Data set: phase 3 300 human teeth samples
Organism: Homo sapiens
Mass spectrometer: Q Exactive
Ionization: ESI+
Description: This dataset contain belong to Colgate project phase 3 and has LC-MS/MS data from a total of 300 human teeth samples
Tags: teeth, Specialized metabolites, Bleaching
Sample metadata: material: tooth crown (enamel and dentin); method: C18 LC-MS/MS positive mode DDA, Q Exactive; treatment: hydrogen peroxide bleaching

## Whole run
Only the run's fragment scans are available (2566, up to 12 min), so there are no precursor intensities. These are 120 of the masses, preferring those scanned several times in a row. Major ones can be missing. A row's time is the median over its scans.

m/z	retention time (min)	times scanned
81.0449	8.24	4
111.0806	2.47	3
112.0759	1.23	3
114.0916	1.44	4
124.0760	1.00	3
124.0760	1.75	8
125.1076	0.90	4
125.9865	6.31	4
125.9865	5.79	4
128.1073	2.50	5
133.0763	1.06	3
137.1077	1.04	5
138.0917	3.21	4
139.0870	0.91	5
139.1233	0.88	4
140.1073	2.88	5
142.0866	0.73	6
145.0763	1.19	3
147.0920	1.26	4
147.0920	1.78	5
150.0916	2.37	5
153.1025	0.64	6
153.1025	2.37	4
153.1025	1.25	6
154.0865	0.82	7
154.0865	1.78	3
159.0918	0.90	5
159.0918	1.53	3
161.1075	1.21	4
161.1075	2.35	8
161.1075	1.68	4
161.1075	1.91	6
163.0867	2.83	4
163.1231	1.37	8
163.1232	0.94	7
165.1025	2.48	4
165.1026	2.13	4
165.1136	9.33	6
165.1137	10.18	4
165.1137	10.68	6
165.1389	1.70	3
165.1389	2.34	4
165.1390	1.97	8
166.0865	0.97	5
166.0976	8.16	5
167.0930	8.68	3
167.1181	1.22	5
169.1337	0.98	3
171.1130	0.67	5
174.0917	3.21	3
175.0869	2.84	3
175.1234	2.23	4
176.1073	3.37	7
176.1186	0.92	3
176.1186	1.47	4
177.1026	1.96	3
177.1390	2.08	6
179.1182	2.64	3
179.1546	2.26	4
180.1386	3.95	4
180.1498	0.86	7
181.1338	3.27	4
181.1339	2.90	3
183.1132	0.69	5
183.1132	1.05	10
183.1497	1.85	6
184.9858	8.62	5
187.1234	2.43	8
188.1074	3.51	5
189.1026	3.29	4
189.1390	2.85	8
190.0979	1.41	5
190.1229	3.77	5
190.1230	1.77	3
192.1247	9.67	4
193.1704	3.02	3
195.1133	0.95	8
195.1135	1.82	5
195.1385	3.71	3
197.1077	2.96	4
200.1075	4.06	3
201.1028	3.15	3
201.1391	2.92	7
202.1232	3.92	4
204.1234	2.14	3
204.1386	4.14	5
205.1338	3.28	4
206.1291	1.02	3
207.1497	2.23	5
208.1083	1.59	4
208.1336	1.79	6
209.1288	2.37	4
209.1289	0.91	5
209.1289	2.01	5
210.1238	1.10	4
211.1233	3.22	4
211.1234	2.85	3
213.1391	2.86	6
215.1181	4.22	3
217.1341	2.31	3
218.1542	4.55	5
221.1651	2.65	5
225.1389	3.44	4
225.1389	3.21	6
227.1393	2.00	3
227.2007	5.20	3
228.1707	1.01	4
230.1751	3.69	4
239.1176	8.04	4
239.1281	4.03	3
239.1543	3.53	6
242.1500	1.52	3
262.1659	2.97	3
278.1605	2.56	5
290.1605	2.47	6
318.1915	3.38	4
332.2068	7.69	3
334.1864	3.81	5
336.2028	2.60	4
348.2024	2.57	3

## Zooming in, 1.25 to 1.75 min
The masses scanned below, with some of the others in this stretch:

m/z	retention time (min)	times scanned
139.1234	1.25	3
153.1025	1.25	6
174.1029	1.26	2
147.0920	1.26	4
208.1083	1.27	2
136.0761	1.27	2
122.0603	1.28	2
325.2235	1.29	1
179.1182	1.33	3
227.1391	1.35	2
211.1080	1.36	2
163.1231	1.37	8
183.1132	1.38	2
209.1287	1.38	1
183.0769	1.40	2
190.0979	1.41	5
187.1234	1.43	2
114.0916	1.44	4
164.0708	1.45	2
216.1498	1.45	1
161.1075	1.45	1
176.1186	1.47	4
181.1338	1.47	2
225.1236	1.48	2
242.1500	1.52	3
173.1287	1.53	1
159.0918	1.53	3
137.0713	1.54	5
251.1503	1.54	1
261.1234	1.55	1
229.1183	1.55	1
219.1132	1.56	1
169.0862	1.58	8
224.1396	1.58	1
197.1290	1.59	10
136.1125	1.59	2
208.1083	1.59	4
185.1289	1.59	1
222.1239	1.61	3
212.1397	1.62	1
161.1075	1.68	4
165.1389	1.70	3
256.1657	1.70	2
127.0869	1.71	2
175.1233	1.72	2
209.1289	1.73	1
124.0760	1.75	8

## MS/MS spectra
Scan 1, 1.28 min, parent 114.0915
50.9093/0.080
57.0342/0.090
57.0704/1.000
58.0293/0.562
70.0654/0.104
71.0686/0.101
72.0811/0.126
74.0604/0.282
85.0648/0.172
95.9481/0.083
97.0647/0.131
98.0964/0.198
Composition C6H12NO+; not identified further.

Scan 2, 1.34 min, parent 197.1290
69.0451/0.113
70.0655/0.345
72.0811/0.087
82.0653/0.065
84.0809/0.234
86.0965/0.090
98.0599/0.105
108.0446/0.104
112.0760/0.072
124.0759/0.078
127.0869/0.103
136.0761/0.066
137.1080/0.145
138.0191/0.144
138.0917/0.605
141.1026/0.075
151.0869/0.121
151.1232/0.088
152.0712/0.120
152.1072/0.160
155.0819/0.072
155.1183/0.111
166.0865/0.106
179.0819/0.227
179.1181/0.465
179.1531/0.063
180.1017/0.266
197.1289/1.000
Composition C10H17N2O2+; not identified further. May be an in-source fragment.

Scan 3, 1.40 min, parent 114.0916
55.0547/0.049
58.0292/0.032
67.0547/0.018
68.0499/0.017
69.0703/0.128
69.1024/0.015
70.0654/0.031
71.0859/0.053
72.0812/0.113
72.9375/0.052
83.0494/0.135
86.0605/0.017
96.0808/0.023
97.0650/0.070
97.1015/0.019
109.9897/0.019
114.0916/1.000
Composition C6H12NO+; not identified further.

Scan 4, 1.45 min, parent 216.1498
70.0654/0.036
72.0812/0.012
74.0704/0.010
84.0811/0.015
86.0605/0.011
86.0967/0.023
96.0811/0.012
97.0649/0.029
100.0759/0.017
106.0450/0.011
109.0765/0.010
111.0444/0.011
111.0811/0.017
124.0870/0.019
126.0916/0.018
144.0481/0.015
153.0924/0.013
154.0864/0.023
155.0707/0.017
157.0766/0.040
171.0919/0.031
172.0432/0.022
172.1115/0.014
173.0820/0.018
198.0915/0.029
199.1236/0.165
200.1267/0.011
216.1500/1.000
Precursor loses NH3 to 199.1236, C2H7N to 171.0919, C3H9N to 157.0766. Ion C13H18N3+, likely [M+H]+ of C13H17N3; structure open.

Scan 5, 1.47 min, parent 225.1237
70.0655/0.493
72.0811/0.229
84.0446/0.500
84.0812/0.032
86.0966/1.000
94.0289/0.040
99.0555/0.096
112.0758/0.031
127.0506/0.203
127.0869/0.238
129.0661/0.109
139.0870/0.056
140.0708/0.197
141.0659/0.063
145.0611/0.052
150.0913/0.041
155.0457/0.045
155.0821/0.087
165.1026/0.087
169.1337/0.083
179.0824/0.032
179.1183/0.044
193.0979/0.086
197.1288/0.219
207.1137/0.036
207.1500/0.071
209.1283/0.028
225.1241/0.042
Fragment formulas: 86.0966 C5H12N+, 84.0446 C4H6NO+, 70.0655 C4H8N+. Composition C11H17N2O3+; not identified further.

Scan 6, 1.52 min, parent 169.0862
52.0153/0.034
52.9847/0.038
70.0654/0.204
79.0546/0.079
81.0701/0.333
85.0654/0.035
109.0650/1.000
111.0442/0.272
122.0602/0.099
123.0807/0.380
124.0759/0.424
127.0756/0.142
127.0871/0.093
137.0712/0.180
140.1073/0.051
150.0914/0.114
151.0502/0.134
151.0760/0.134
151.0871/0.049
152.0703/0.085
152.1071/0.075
Precursor loses H2O to 151.0760, C2H2O to 127.0756, CH2O2 to 123.0807, C2H4O2 to 109.0650. Fragments with one fitting formula: 124.0759 C7H10NO+, 123.0807 C8H11O+, 111.0442 C6H7O2+, 109.0650 C7H9O+, 81.0701 C6H9+. No formula scored well. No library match.

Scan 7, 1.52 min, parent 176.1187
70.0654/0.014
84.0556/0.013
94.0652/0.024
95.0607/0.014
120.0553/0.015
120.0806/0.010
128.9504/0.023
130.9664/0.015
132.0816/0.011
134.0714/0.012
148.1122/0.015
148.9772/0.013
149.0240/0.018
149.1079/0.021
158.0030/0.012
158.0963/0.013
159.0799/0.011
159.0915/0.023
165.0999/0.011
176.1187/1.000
Precursor loses NH3 to 159.0915, HCN to 149.1079, C3H6 to 134.0714, C4H8 to 120.0553. Ion C10H14N3+, likely [M+H]+ of C10H13N3; structure open. This scan alone may not settle the call.
Structure candidates for C10H13N3 [M+H]+, most likely first: Debrisoquine, N=C(N)N1CCc2ccccc2C1: 0.14; 3-methyl-5-(2-methyl-1H-imidazol-5-yl)-3,4-dihydropyridine, Cc1ncc(C2=CN=CC(C)C2)[nH]1: 0.03; not listed: 0.83

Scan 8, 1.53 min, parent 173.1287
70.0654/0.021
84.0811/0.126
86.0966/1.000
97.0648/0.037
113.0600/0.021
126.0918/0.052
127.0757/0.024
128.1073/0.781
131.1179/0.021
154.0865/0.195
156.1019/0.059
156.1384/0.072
Composition C8H17N2O2+; not identified further.
Structure candidates for C8H16N2O2 [M+H]+, most likely first: N-(5-formamidopentyl)acetamide, CC(=O)NCCCCCNC=O (in silico): 0.11; 2-acetamido-4-methylpentanamide, CC(=O)NC(CC(C)C)C(N)=O: 0.04; not listed: 0.85

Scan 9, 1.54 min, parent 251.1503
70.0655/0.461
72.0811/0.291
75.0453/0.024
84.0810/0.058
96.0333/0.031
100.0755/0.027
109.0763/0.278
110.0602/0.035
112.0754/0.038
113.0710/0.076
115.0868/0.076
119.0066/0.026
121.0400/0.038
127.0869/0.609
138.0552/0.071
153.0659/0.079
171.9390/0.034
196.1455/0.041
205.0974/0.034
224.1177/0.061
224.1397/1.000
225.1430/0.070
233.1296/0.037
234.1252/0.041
Fragment formulas: 224.1397 C11H18N3O2+, 127.0869 C6H11N2O+. Best ion formula, uncertain: C12H19N4O2+. Class: Carboxylic acids and derivatives.

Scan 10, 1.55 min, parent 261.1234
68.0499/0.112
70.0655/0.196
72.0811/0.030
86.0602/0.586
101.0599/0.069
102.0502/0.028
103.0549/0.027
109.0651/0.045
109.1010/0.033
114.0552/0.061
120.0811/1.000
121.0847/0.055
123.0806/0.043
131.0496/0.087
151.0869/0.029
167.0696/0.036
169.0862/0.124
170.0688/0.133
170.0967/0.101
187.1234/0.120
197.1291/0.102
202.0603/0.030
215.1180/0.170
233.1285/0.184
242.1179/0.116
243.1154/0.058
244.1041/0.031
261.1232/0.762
Composition C14H17N2O3+; not identified further. Class: Carboxylic acids and derivatives.

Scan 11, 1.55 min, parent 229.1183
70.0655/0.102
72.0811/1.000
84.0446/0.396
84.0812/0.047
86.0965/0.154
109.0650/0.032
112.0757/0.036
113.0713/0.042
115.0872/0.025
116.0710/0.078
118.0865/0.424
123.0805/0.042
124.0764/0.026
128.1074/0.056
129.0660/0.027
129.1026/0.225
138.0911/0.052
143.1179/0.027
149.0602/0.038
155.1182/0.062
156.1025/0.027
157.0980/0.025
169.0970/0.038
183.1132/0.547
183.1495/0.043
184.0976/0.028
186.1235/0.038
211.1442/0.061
Fragments: 183.1132 C9H15N2O2+, 118.0865 C5H12NO2+, 72.0811 C4H10N+. Composition C10H17N2O4+; not identified further. Class: Carboxylic acids and derivatives.
Structure candidates for C10H16N2O4 [M+H]+, most likely first: Pyroglutamylvaline, CC(C)C(NC(=O)C1CCC(=O)N1)C(=O)O: 0.29; 3-(3,6-dioxo-5-propan-2-ylpiperazin-2-yl)propanoic acid, CC(C)C1NC(=O)C(CCC(=O)O)NC1=O: 0.07; not listed: 0.64

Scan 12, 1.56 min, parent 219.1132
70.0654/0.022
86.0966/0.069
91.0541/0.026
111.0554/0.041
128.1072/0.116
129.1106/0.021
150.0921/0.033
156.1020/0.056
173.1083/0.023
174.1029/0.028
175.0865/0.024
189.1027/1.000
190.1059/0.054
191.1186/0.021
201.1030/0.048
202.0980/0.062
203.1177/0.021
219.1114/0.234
Ion C12H15N2O2+, likely [M+H]+ of C12H14N2O2; structure open.

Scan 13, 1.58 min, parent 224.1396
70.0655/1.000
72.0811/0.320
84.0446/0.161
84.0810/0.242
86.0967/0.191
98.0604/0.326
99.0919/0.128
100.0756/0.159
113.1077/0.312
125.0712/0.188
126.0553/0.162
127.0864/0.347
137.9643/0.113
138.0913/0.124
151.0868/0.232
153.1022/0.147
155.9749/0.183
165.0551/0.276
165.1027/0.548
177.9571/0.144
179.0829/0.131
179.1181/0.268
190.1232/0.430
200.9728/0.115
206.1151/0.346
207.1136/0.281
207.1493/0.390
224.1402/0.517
Composition C11H18N3O2+; not identified further.

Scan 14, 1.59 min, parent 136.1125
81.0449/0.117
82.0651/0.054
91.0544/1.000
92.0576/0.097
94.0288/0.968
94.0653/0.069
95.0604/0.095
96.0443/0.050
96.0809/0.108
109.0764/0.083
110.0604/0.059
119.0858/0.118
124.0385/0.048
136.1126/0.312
Assigned ions: 119.0858 C9H11+, 96.0809 C6H10N+, 94.0653 C6H8N+, 91.0544 C7H7+. Composition C9H14N+; not identified further. Class: Benzene and substituted derivatives.

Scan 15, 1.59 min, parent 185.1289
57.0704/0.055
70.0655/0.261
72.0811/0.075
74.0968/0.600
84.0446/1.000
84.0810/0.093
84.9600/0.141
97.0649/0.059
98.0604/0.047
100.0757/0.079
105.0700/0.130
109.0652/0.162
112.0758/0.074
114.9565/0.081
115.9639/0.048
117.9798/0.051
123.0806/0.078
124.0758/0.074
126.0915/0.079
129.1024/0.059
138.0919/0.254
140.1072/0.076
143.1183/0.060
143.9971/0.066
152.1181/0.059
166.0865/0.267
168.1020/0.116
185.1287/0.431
Composition C9H17N2O2+; not identified further. Class: Carboxylic acids and derivatives.

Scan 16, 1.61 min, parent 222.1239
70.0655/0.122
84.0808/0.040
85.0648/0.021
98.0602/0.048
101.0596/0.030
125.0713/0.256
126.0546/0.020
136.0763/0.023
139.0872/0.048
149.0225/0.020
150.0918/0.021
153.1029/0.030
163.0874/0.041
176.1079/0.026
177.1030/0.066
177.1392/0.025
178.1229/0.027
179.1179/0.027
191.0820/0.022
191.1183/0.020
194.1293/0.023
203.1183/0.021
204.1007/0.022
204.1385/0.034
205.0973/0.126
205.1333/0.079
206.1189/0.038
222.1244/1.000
Ion C11H16N3O2+, likely [M+H]+ of C11H15N3O2; structure open.

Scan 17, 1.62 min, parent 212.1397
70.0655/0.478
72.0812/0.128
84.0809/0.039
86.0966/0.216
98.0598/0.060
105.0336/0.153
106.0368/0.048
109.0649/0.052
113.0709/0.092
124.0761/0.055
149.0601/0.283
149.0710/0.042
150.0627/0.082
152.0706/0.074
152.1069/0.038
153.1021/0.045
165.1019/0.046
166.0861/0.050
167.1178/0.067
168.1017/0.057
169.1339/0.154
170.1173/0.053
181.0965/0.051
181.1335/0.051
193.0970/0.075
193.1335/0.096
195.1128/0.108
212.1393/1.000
Assigned ions: 169.1339 C9H17N2O+, 86.0966 C5H12N+, 70.0655 C4H8N+. Composition C10H18N3O2+; not identified further.

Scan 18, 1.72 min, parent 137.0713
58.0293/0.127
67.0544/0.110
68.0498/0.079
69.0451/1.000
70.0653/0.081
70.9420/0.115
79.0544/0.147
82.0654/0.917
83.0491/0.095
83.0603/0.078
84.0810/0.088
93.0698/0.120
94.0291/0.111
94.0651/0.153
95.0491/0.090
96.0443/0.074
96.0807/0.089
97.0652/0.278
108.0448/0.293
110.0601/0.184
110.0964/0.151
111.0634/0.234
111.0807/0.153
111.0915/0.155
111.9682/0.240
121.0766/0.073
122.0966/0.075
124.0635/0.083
Composition C7H9N2O+; not identified further.

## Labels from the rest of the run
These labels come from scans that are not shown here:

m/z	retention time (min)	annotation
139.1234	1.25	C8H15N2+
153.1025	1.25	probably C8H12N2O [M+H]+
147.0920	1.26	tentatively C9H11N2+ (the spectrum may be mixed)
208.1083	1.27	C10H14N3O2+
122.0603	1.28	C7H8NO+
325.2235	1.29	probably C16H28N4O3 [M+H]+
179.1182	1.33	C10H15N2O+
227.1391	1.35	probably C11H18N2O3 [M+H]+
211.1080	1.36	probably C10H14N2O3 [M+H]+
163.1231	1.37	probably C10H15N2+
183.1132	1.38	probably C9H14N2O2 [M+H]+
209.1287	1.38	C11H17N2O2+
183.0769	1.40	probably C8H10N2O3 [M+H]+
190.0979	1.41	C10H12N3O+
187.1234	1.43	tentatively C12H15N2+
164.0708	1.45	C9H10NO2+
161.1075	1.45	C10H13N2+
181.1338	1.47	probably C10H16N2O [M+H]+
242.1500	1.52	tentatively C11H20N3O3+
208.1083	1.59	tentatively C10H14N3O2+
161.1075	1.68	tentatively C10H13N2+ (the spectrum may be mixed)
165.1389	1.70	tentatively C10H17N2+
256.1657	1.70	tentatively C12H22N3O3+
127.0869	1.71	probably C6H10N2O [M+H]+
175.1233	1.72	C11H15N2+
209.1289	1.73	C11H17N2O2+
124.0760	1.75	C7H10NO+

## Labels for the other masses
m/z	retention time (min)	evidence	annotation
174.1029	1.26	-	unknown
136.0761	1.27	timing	probably [M+H-NH3]+ of the molecule that gives 153.1025 (C8H12N2O)
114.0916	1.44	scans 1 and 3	C6H12NO+
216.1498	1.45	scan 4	probably C13H17N3 [M+H]+
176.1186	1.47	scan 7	probably C10H13N3 [M+H]+
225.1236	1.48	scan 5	C11H17N2O3+
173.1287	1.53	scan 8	C8H17N2O2+
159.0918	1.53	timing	probably [M+H-NH3]+ of the molecule that gives 176.1186 (C10H13N3)
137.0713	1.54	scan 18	C7H9N2O+
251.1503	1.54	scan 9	tentatively C12H19N4O2+
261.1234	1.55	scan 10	C14H17N2O3+
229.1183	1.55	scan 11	C10H17N2O4+
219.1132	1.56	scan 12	probably C12H14N2O2 [M+H]+
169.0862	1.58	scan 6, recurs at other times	unknown (perhaps background, or a peak's tail)
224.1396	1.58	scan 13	C11H18N3O2+
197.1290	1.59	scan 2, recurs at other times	C10H17N2O2+ (perhaps background, or a peak's tail)
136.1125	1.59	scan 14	C9H14N+
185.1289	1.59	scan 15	C9H17N2O2+
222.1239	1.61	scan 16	probably C11H15N3O2 [M+H]+
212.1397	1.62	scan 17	C10H18N3O2+

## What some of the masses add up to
- At 1.25 min, 2 masses probably come from one molecule, C8H12N2O: 153.1025 [M+H]+ and 136.0761 [M+H-NH3]+.
- At 1.47 min, 2 masses probably come from one molecule, C10H13N3: 176.1186 [M+H]+ and 159.0918 [M+H-NH3]+.